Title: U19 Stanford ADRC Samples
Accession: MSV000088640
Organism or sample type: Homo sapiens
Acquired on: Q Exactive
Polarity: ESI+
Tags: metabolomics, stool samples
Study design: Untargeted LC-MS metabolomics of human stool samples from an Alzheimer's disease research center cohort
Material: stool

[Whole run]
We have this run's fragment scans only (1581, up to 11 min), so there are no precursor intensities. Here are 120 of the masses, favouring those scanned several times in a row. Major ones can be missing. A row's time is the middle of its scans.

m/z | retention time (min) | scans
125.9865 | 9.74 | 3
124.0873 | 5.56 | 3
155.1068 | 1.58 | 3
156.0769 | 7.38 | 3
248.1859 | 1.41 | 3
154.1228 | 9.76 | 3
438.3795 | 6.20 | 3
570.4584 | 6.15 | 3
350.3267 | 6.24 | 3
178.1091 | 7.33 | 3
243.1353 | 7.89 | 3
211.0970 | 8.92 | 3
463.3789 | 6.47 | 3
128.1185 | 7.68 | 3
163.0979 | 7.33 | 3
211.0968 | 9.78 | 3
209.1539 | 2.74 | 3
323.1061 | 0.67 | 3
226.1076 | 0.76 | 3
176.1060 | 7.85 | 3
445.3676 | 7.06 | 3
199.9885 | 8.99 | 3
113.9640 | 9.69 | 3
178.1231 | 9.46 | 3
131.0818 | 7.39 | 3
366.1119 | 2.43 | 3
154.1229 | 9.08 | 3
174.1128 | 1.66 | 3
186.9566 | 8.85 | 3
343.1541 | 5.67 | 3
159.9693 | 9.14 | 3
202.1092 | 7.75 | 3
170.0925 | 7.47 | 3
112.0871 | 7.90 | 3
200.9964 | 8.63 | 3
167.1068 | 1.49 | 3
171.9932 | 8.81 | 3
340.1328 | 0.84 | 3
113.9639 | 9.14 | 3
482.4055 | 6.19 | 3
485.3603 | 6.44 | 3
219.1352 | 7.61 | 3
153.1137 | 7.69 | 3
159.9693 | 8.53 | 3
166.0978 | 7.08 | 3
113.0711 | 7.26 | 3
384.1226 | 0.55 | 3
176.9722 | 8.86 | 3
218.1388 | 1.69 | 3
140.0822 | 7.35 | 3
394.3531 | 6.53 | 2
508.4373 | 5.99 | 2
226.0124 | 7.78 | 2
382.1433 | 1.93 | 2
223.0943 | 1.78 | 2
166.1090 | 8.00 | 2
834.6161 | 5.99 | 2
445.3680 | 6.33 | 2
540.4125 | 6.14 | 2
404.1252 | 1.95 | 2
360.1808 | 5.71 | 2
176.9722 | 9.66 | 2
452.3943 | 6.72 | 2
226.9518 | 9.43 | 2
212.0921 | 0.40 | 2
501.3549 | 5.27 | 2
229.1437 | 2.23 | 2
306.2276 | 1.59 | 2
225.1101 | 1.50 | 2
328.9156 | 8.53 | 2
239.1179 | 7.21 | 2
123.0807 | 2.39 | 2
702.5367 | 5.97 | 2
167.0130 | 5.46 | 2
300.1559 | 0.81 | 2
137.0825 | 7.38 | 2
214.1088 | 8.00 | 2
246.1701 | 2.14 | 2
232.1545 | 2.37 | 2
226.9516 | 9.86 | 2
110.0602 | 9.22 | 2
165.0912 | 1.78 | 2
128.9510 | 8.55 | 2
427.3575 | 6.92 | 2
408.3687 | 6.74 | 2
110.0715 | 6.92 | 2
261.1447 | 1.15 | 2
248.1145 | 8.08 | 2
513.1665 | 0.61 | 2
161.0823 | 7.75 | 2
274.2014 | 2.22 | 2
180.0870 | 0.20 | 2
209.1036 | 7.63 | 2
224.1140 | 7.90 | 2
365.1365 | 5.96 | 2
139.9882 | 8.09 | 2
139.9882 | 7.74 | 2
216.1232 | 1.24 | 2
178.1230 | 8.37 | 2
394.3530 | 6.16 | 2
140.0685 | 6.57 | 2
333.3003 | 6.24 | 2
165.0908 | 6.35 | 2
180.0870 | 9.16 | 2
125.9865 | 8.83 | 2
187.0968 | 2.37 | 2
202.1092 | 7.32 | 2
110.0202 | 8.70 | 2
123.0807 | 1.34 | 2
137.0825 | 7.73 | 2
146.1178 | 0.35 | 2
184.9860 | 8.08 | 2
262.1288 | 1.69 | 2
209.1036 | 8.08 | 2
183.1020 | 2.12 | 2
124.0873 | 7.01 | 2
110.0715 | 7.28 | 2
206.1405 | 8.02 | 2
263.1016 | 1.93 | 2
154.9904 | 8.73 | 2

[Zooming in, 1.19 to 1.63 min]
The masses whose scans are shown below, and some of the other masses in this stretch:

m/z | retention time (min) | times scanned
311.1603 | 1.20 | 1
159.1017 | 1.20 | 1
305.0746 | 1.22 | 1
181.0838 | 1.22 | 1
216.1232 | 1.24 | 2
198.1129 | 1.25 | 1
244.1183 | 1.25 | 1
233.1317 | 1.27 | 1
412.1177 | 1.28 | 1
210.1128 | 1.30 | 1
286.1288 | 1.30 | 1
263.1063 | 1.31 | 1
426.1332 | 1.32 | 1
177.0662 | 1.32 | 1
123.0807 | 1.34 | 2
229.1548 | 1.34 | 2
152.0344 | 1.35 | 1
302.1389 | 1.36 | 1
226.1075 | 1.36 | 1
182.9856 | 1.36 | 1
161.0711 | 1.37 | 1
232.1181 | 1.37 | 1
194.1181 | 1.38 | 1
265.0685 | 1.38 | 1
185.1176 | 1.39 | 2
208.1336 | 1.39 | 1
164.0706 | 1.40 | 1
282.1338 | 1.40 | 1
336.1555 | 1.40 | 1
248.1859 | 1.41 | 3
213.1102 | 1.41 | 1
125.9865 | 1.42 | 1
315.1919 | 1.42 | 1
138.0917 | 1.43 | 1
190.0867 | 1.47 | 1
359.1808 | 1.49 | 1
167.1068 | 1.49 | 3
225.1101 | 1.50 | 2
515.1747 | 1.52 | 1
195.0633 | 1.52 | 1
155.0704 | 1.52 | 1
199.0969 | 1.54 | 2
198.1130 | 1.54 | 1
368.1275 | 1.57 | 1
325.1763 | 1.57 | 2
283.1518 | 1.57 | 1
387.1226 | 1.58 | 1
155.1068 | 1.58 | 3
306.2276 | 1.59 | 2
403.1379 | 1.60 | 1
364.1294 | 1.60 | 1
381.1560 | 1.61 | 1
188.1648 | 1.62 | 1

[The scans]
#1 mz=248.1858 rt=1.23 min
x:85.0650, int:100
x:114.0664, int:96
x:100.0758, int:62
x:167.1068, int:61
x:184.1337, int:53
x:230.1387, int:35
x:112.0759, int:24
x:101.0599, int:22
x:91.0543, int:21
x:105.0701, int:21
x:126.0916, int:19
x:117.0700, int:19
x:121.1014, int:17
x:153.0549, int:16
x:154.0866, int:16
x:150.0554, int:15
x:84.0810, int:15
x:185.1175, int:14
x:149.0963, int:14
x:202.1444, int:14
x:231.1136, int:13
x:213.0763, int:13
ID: Tentative composition C12H26NO4+.
Peaks:
m/z 84.0810 C5H10N+ (C7H16O4 lost)
m/z 85.0650 C5H9O+ (C7H17NO3 lost)
m/z 91.0543 C7H7+
m/z 100.0758 C5H10NO+ (C7H16O3 lost)
m/z 101.0599 C5H9O2+ (C7H17NO2 lost)
m/z 105.0701 C8H9+
m/z 112.0759 C6H10NO+
m/z 117.0700 C9H9+
m/z 121.1014 C9H13+
m/z 126.0916 C7H12NO+
m/z 149.0963 C10H13O+
m/z 167.1068 C10H15O2+
m/z 184.1337 C10H18NO2+
m/z 185.1175 C10H17O3+
m/z 202.1444 C10H20NO3+ (C2H6O lost)

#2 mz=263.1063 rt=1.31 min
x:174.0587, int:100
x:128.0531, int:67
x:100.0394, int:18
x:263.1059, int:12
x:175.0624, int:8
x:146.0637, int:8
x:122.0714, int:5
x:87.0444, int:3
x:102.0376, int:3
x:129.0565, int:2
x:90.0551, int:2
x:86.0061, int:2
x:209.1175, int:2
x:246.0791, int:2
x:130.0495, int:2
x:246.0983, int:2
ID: Ion C10H19N2O4S+, likely [M+H]+ of C10H18N2O4S; structure open. Class: Carboxylic acids and derivatives.
Peaks:
m/z 100.0394 C4H6NO2+ (C6H13NO2S lost)
m/z 128.0531 C6H10NS+ (C4H9NO4 lost)
m/z 146.0637 C6H12NOS+ (C4H7NO3 lost)
m/z 174.0587 C7H12NO2S+ (C3H7NO2 lost)
m/z 263.1059 precursor

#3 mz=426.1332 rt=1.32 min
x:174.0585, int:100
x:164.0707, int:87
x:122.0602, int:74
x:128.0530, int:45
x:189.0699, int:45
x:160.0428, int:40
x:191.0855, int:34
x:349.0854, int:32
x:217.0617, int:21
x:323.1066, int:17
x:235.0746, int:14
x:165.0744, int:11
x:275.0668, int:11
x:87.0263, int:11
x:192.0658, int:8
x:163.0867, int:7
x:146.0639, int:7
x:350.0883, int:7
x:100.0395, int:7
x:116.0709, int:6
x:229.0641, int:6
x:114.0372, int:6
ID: Ion C18H24N3O7S+, likely [M+H]+ of C18H23N3O7S; structure open.
Possible structures for C18H23N3O7S [M+H]+ (probability):
CC(=O)NC(C(=O)NC(C(=O)O)C1NC(C(=O)O)C(C)(C)S1)c1ccc(O)cc1 (in silico): 0.09
CC(=O)NC(C(=O)NC(C=NC(C(=O)O)C(C)(C)S)C(=O)O)c1ccc(O)cc1 (in silico): 0.04
something else: 0.87
Peaks:
m/z 87.0263 C4H7S+
m/z 100.0395 C4H6NO2+
m/z 114.0372 C5H8NS+
m/z 116.0709 C5H10NO2+
m/z 122.0602 C7H8NO+
m/z 128.0530 C6H10NS+
m/z 146.0639 C6H12NOS+
m/z 160.0428 C6H10NO2S+
m/z 163.0867 C9H11N2O+
m/z 164.0707 C9H10NO2+
m/z 174.0585 C7H12NO2S+
m/z 192.0658 C10H10NO3+
m/z 217.0617 C11H9N2O3+
m/z 275.0668 C13H11N2O5+ (C5H13NO2S lost)
m/z 323.1066 C15H19N2O4S+ (C3H5NO3 lost)
m/z 349.0854 C16H17N2O5S+ (C2H7NO2 lost)

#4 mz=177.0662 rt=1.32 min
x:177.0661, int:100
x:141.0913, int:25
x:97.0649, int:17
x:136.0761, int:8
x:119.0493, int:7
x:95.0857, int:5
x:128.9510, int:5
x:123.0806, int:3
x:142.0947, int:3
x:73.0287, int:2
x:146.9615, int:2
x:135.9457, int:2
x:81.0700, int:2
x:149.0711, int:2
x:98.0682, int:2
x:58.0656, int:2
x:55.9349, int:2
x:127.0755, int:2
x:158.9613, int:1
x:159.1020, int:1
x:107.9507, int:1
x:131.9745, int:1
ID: Low-mass fragments fit 141.0913 C8H13O2+, 127.0755 C7H11O2+, 97.0649 C6H9O+, 95.0857 C7H11+, 81.0700 C6H9+, 73.0287 C3H5O2+. Formula: undetermined. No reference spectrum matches.

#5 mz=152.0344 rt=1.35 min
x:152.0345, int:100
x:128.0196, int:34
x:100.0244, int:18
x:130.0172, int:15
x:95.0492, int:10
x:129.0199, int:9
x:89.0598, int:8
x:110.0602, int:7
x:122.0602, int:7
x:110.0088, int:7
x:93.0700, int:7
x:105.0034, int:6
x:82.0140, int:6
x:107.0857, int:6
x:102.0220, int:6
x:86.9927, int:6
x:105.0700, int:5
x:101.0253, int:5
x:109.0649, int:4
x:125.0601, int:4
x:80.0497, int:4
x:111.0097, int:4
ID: Low-mass fragments fit 89.0598 C4H9O2+, 80.0497 C5H6N+. Often a marker: 89.0598 (polyethylene glycol unit); isomers are possible. Formula: undetermined. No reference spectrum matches.

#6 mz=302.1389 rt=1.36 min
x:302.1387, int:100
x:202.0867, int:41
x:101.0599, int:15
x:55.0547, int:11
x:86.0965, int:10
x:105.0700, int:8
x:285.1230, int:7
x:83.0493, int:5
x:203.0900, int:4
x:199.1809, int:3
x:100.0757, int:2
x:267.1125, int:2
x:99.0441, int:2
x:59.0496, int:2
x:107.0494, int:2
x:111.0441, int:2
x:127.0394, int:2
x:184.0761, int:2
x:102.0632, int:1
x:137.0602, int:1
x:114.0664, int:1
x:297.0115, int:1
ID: Tentative composition C17H20NO4+.
Peaks:
m/z 55.0547 C4H7+
m/z 59.0496 C3H7O+
m/z 83.0493 C5H7O+
m/z 86.0965 C5H12N+
m/z 99.0441 C5H7O2+
m/z 100.0757 C5H10NO+
m/z 101.0599 C5H9O2+
m/z 105.0700 C8H9+ (C9H11NO4 lost)
m/z 202.0867 C12H12NO2+ (C5H8O2 lost)
m/z 302.1387 precursor

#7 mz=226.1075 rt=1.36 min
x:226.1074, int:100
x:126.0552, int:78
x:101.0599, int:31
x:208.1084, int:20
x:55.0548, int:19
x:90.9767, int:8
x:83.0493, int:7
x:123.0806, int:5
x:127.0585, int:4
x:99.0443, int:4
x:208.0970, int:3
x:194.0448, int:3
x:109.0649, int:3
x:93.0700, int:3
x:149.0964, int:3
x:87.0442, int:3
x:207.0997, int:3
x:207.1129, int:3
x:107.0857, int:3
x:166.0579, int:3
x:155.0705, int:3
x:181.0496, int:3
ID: Ion C11H16NO4+, likely [M+H]+ of C11H15NO4; structure open.
Possible structures for C11H15NO4 [M+H]+ (probability):
5-(3-hydroxy-2-methyl-4-oxo-1-pyridinyl)pentanoic acid, Cc1c(O)c(=O)ccn1CCCCC(=O)O: 0.17
something else: 0.83
Peaks:
m/z 55.0548 C4H7+ (C7H9NO4 lost)
m/z 83.0493 C5H7O+ (C6H9NO3 lost)
m/z 99.0443 C5H7O2+ (C6H9NO2 lost)
m/z 101.0599 C5H9O2+ (C6H7NO2 lost)
m/z 123.0806 C8H11O+ (C3H5NO3 lost)
m/z 126.0552 C6H8NO2+ (C5H8O2 lost)
m/z 208.0970 C11H14NO3+ (H2O lost)
m/z 226.1074 precursor

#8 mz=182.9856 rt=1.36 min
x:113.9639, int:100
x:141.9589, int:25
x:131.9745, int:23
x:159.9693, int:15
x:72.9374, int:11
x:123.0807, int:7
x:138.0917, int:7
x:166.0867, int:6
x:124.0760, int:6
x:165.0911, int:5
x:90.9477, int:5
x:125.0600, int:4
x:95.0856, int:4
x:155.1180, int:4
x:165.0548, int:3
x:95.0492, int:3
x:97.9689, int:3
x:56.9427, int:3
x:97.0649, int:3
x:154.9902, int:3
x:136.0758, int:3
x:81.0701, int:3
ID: Likely inorganic or metal-containing ion.

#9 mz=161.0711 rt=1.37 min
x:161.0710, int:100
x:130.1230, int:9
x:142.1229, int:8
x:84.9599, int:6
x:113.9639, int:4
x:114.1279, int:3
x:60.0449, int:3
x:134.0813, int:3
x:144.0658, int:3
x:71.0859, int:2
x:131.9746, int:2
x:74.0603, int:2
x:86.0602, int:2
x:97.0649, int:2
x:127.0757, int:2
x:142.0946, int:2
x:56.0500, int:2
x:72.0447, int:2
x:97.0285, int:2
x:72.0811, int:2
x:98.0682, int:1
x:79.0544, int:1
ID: Tentative composition C9H9N2O+. This spectrum alone may not be enough to confirm it.

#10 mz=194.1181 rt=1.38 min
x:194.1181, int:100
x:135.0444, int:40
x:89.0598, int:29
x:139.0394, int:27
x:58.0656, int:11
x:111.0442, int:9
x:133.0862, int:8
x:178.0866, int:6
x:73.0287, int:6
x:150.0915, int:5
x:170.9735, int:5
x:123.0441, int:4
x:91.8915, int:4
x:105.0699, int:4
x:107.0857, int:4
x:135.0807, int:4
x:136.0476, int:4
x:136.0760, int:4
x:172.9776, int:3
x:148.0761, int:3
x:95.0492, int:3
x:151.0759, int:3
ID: Ion C11H16NO2+, likely [M+H]+ of C11H15NO2; structure open.
Peaks:
m/z 58.0656 C3H8N+ (C8H8O2 lost)
m/z 73.0287 C3H5O2+ (C8H11N lost)
m/z 95.0492 C6H7O+ (C5H9NO lost)
m/z 105.0699 C8H9+ (C3H7NO2 lost)
m/z 107.0857 C8H11+ (C3H5NO2 lost)
m/z 111.0442 C6H7O2+ (C5H9N lost)
m/z 123.0441 C7H7O2+ (C4H9N lost)
m/z 135.0444 C8H7O2+ (C3H9N lost)
m/z 135.0807 C9H11O+ (C2H5NO lost)
m/z 136.0760 C8H10NO+ (C3H6O lost)
m/z 148.0761 C9H10NO+ (C2H6O lost)
m/z 150.0915 C9H12NO+ (C2H4O lost)
m/z 151.0759 C9H11O2+ (C2H5N lost)
m/z 178.0866 C10H12NO2+ (CH4 lost)
m/z 194.1181 precursor

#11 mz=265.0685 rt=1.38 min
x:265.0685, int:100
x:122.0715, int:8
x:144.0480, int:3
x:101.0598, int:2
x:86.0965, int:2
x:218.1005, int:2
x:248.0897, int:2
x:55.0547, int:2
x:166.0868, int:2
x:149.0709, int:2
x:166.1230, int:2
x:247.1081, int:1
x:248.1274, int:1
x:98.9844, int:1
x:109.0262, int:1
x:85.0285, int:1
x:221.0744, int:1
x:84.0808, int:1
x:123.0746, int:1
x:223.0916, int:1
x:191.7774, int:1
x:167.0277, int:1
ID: Low-mass fragments fit 122.0715 C6H8N3+, 101.0598 C5H9O2+, 86.0965 C5H12N+, 85.0285 C4H5O2+, 84.0808 C5H10N+, 55.0547 C4H7+. Often a marker: 86.0965 (leucine or isoleucine immonium); isomers are possible. Formula: undetermined. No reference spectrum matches.

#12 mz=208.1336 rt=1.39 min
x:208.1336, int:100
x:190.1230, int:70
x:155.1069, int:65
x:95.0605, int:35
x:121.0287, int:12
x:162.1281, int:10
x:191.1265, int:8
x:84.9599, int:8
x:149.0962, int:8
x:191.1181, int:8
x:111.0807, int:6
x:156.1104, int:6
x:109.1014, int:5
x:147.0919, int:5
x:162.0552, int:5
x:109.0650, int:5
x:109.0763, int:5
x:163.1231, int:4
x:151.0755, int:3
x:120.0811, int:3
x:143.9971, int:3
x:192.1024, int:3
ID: Tentative composition C12H18NO2+.
Peaks:
m/z 109.0650 C7H9O+ (C5H9NO lost)
m/z 109.1014 C8H13+ (C4H5NO2 lost)
m/z 111.0807 C7H11O+ (C5H7NO lost)
m/z 120.0811 C8H10N+ (C4H8O2 lost)
m/z 121.0287 C7H5O2+ (C5H13N lost)
m/z 149.0962 C10H13O+ (C2H5NO lost)
m/z 151.0755 C9H11O2+ (C3H7N lost)
m/z 155.1069 C9H15O2+ (C3H3N lost)
m/z 162.1281 C11H16N+ (CH2O2 lost)
m/z 190.1230 C12H16NO+ (H2O lost)
m/z 192.1024 C11H14NO2+ (CH4 lost)
m/z 208.1336 precursor

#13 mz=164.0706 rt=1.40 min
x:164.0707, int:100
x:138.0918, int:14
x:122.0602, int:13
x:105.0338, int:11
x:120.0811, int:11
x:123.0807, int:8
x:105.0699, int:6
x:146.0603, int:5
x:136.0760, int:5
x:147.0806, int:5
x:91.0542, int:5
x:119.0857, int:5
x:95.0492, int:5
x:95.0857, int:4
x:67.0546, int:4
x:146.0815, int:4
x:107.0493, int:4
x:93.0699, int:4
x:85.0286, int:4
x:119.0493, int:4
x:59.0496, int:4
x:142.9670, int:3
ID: Ion C9H10NO2+, likely [M+H]+ of C9H9NO2; structure open.
Peaks:
m/z 59.0496 C3H7O+ (C6H3NO lost)
m/z 67.0546 C5H7+ (C4H3NO2 lost)
m/z 85.0286 C4H5O2+ (C5H5N lost)
m/z 91.0542 C7H7+ (C2H3NO2 lost)
m/z 93.0699 C7H9+ (C2HNO2 lost)
m/z 95.0492 C6H7O+ (C3H3NO lost)
m/z 105.0338 C7H5O+ (C2H5NO lost)
m/z 105.0699 C8H9+ (CHNO2 lost)
m/z 107.0493 C7H7O+ (C2H3NO lost)
m/z 119.0493 C8H7O+ (CH3NO lost)
m/z 120.0811 C8H10N+ (CO2 lost)
m/z 122.0602 C7H8NO+ (C2H2O lost)
m/z 136.0760 C8H10NO+ (CO lost)
m/z 146.0603 C9H8NO+ (H2O lost)
m/z 164.0707 precursor

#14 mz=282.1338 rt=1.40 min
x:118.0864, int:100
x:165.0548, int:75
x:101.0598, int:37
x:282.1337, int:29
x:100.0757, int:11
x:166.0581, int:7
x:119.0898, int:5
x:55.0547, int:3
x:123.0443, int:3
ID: Tentative composition C14H20NO5+.
Peaks:
m/z 100.0757 C5H10NO+ (C9H10O4 lost)
m/z 101.0598 C5H9O2+ (C9H11NO3 lost)
m/z 118.0864 C5H12NO2+ (C9H8O3 lost)
m/z 165.0548 C9H9O3+ (C5H11NO2 lost)
m/z 282.1337 precursor

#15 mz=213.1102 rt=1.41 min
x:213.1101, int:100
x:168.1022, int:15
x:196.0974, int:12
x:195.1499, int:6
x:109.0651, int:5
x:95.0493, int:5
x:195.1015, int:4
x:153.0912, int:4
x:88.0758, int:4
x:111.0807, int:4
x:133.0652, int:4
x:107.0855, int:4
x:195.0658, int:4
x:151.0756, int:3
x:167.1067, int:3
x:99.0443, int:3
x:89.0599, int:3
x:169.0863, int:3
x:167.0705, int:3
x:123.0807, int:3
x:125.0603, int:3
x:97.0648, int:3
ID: Tentative composition C9H18NaO4+. Another ion of the same compound would help confirm this.

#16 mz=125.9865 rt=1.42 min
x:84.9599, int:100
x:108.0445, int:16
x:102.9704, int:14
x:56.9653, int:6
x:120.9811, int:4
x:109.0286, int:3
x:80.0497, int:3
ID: Probably not a sample metabolite as such: calcium adduct ion, CaC3H4NO2+.

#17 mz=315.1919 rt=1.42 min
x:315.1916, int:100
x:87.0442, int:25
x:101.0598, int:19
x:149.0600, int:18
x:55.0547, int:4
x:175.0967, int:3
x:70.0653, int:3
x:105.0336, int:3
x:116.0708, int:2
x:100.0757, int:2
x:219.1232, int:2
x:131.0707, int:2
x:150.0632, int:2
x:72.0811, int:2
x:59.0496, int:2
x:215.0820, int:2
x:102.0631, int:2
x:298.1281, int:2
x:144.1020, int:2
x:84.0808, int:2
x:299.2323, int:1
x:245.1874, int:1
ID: Tentative composition C15H27N2O5+.
Peaks:
m/z 55.0547 C4H7+
m/z 59.0496 C3H7O+
m/z 70.0653 C4H8N+
m/z 72.0811 C4H10N+
m/z 84.0808 C5H10N+
m/z 87.0442 C4H7O2+
m/z 100.0757 C5H10NO+
m/z 101.0598 C5H9O2+
m/z 105.0336 C7H5O+
m/z 116.0708 C5H10NO2+ (C10H17NO3 lost)
m/z 131.0707 C6H11O3+ (C9H16N2O2 lost)
m/z 144.1020 C7H14NO2+ (C8H13NO3 lost)
m/z 149.0600 C9H9O2+
m/z 175.0967 C8H15O4+ (C7H12N2O lost)
m/z 219.1232 C10H19O5+ (C5H8N2 lost)
m/z 245.1874 C12H25N2O3+ (C3H2O2 lost)
m/z 315.1916 precursor

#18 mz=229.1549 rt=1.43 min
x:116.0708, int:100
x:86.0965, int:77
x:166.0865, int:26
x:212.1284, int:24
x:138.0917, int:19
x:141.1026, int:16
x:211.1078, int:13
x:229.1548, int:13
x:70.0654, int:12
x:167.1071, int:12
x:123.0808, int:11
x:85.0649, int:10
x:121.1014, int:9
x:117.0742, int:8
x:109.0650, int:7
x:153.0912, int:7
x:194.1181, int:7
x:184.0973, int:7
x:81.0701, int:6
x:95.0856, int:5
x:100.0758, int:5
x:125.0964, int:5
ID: Ion C11H21N2O3+, likely [M+H]+ of C11H20N2O3; structure open. Class: Carboxylic acids and derivatives.
Possible structures for C11H20N2O3 [M+H]+ (probability):
H-Ile-Pro-OH, CCC(C)C(N)C(=O)N1CCCC1C(=O)O: 0.07
Leucylproline, CC(C)CC(N)C(=O)N1CCCC1C(=O)O: 0.07
something else: 0.86
Peaks:
m/z 70.0654 C4H8N+ (C7H13NO3 lost)
m/z 81.0701 C6H9+ (C5H12N2O3 lost)
m/z 85.0649 C5H9O+ (C6H12N2O2 lost)
m/z 86.0965 C5H12N+ (C6H9NO3 lost)
m/z 95.0856 C7H11+ (C4H10N2O3 lost)
m/z 100.0758 C5H10NO+ (C6H11NO2 lost)
m/z 109.0650 C7H9O+ (C4H12N2O2 lost)
m/z 116.0708 C5H10NO2+ (C6H11NO lost)
m/z 121.1014 C9H13+ (C2H8N2O3 lost)
m/z 123.0808 C8H11O+ (C3H10N2O2 lost)
m/z 125.0964 C8H13O+ (C3H8N2O2 lost)
m/z 138.0917 C8H12NO+ (C3H9NO2 lost)
m/z 141.1026 C7H13N2O+ (C4H8O2 lost)
m/z 153.0912 C9H13O2+ (C2H8N2O lost)
m/z 166.0865 C9H12NO2+
m/z 167.1071 C10H15O2+ (CH6N2O lost)
m/z 184.0973 C9H14NO3+ (C2H7N lost)
m/z 194.1181 C11H16NO2+ (H2O + NH3 lost)
m/z 212.1284 C11H18NO3+ (NH3 lost)
m/z 229.1548 precursor

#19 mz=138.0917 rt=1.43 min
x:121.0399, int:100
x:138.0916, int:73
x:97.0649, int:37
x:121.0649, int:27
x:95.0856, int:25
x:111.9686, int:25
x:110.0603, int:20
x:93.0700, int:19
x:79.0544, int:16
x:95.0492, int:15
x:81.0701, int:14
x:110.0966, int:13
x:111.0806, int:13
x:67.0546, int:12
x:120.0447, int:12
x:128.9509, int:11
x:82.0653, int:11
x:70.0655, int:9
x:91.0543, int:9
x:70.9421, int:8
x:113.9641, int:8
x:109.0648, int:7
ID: Tentative composition C8H12NO+.
Peaks:
m/z 67.0546 C5H7+ (C3H5NO lost)
m/z 70.0655 C4H8N+ (C4H4O lost)
m/z 79.0544 C6H7+ (C2H5NO lost)
m/z 81.0701 C6H9+ (C2H3NO lost)
m/z 82.0653 C5H8N+ (C3H4O lost)
m/z 91.0543 C7H7+ (CH5NO lost)
m/z 93.0700 C7H9+ (CH3NO lost)
m/z 95.0492 C6H7O+ (C2H5N lost)
m/z 95.0856 C7H11+ (HNCO lost)
m/z 97.0649 C6H9O+ (C2H3N lost)
m/z 109.0648 C7H9O+ (CH3N lost)
m/z 110.0603 C6H8NO+ (C2H4 lost)
m/z 110.0966 C7H12N+ (CO lost)
m/z 111.0806 C7H11O+ (HCN lost)
m/z 121.0649 C8H9O+ (NH3 lost)
m/z 138.0916 precursor

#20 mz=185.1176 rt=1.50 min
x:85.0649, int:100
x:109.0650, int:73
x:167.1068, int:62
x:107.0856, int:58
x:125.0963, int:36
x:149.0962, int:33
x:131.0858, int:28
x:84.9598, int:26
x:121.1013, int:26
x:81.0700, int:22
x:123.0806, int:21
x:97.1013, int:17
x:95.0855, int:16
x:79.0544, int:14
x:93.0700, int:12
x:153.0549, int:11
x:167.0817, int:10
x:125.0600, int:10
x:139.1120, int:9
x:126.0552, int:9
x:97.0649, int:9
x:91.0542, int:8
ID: Ion C10H17O3+, likely [M+H]+ of C10H16O3; structure open.
Possible structures for C10H16O3 [M+H]+ (probability):
3-isopropenyl-6-oxoheptanoic acid, C=C(C)C(CCC(C)=O)CC(=O)O: 0.14
something else: 0.86
Peaks:
m/z 79.0544 C6H7+ (C4H10O3 lost)
m/z 81.0700 C6H9+ (C4H8O3 lost)
m/z 85.0649 C5H9O+ (C5H8O2 lost)
m/z 91.0542 C7H7+
m/z 93.0700 C7H9+ (C3H8O3 lost)
m/z 95.0855 C7H11+ (C3H6O3 lost)
m/z 97.0649 C6H9O+ (C4H8O2 lost)
m/z 97.1013 C7H13+ (C3H4O3 lost)
m/z 107.0856 C8H11+ (C2H6O3 lost)
m/z 109.0650 C7H9O+ (C3H8O2 lost)
m/z 121.1013 C9H13+ (CH2O2 + H2O lost)
m/z 123.0806 C8H11O+ (C2H6O2 lost)
m/z 125.0600 C7H9O2+ (C3H8O lost)
m/z 125.0963 C8H13O+ (C2H4O2 lost)
m/z 131.0858 C10H11+ (3 H2O lost)
m/z 139.1120 C9H15O+ (CH2O2 lost)
m/z 149.0962 C10H13O+ (2 H2O lost)
m/z 167.1068 C10H15O2+ (H2O lost)

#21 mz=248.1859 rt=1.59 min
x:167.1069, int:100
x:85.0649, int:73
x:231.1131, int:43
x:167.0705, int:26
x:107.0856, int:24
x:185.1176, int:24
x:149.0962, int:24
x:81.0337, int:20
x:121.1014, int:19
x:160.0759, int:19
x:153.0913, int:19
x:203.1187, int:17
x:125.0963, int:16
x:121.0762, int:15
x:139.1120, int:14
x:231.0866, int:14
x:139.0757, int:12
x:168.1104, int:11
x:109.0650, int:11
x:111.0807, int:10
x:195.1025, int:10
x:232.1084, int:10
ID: Ion C12H26NO4+, likely [M+NH4]+ of C12H22O4; structure open. A better scan would help confirm this.
Peaks:
m/z 81.0337 C5H5O+
m/z 85.0649 C5H9O+ (C7H17NO3 lost)
m/z 107.0856 C8H11+
m/z 109.0650 C7H9O+
m/z 111.0807 C7H11O+
m/z 121.1014 C9H13+
m/z 125.0963 C8H13O+
m/z 139.1120 C9H15O+
m/z 149.0962 C10H13O+
m/z 153.0913 C9H13O2+
m/z 167.1069 C10H15O2+
m/z 185.1176 C10H17O3+

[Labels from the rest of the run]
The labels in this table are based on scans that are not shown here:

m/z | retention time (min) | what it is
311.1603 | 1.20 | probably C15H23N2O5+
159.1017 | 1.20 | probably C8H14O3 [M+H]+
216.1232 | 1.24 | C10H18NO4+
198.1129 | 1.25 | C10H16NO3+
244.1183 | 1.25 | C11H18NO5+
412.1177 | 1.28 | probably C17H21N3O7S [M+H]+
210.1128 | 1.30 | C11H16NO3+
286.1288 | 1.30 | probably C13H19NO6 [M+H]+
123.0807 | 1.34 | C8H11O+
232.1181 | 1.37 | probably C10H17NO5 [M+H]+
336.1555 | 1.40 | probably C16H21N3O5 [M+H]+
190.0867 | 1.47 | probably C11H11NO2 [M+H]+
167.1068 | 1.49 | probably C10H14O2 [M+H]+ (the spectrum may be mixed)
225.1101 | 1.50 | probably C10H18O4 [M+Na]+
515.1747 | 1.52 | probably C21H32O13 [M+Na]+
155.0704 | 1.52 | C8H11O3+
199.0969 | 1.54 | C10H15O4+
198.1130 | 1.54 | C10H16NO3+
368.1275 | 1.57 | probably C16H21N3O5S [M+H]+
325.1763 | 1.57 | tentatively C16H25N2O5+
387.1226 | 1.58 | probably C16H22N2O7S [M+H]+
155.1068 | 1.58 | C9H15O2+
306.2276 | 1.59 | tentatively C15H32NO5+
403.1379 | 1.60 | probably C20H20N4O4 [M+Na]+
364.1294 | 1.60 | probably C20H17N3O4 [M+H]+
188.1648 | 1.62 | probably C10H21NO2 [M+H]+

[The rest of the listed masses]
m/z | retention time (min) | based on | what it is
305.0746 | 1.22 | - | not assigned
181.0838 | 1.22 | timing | probably [M+Na]+ of the molecule that gives 159.1017 (C8H14O3)
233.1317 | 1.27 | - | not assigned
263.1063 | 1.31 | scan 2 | probably C10H18N2O4S [M+H]+
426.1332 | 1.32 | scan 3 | probably C18H23N3O7S [M+H]+
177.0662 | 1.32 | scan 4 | not assigned
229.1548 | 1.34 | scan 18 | probably C11H20N2O3 [M+H]+
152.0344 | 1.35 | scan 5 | not assigned
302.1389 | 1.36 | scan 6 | tentatively C17H20NO4+
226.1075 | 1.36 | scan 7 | probably C11H15NO4 [M+H]+
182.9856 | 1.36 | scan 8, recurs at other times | probably an inorganic or metal-containing ion (perhaps background, or a peak's tail)
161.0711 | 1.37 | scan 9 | tentatively C9H9N2O+
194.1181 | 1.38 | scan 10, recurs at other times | probably C11H15NO2 [M+H]+ (perhaps background, or a peak's tail)
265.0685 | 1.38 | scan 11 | not assigned
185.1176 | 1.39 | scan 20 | probably C10H16O3 [M+H]+
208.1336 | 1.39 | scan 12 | tentatively C12H18NO2+
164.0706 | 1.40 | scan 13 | probably C9H9NO2 [M+H]+
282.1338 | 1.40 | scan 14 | tentatively C14H20NO5+
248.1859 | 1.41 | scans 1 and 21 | probably C12H22O4 [M+NH4]+
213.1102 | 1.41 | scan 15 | tentatively C9H18NaO4+
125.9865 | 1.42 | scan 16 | probably a calcium adduct ion
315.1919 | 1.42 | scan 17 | tentatively C15H27N2O5+
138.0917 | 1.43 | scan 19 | tentatively C8H12NO+
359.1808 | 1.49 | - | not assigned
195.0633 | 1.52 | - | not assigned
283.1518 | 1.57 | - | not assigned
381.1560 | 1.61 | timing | probably [M+NH4]+ of the molecule that gives 364.1294 (C20H17N3O4)

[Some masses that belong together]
- At 1.20 min, 2 masses probably come from one molecule, C8H14O3: 159.1017 [M+H]+ and 181.0838 [M+Na]+.
- At 1.60 min, 2 masses probably come from one molecule, C20H17N3O4: 364.1294 [M+H]+ and 381.1560 [M+NH4]+.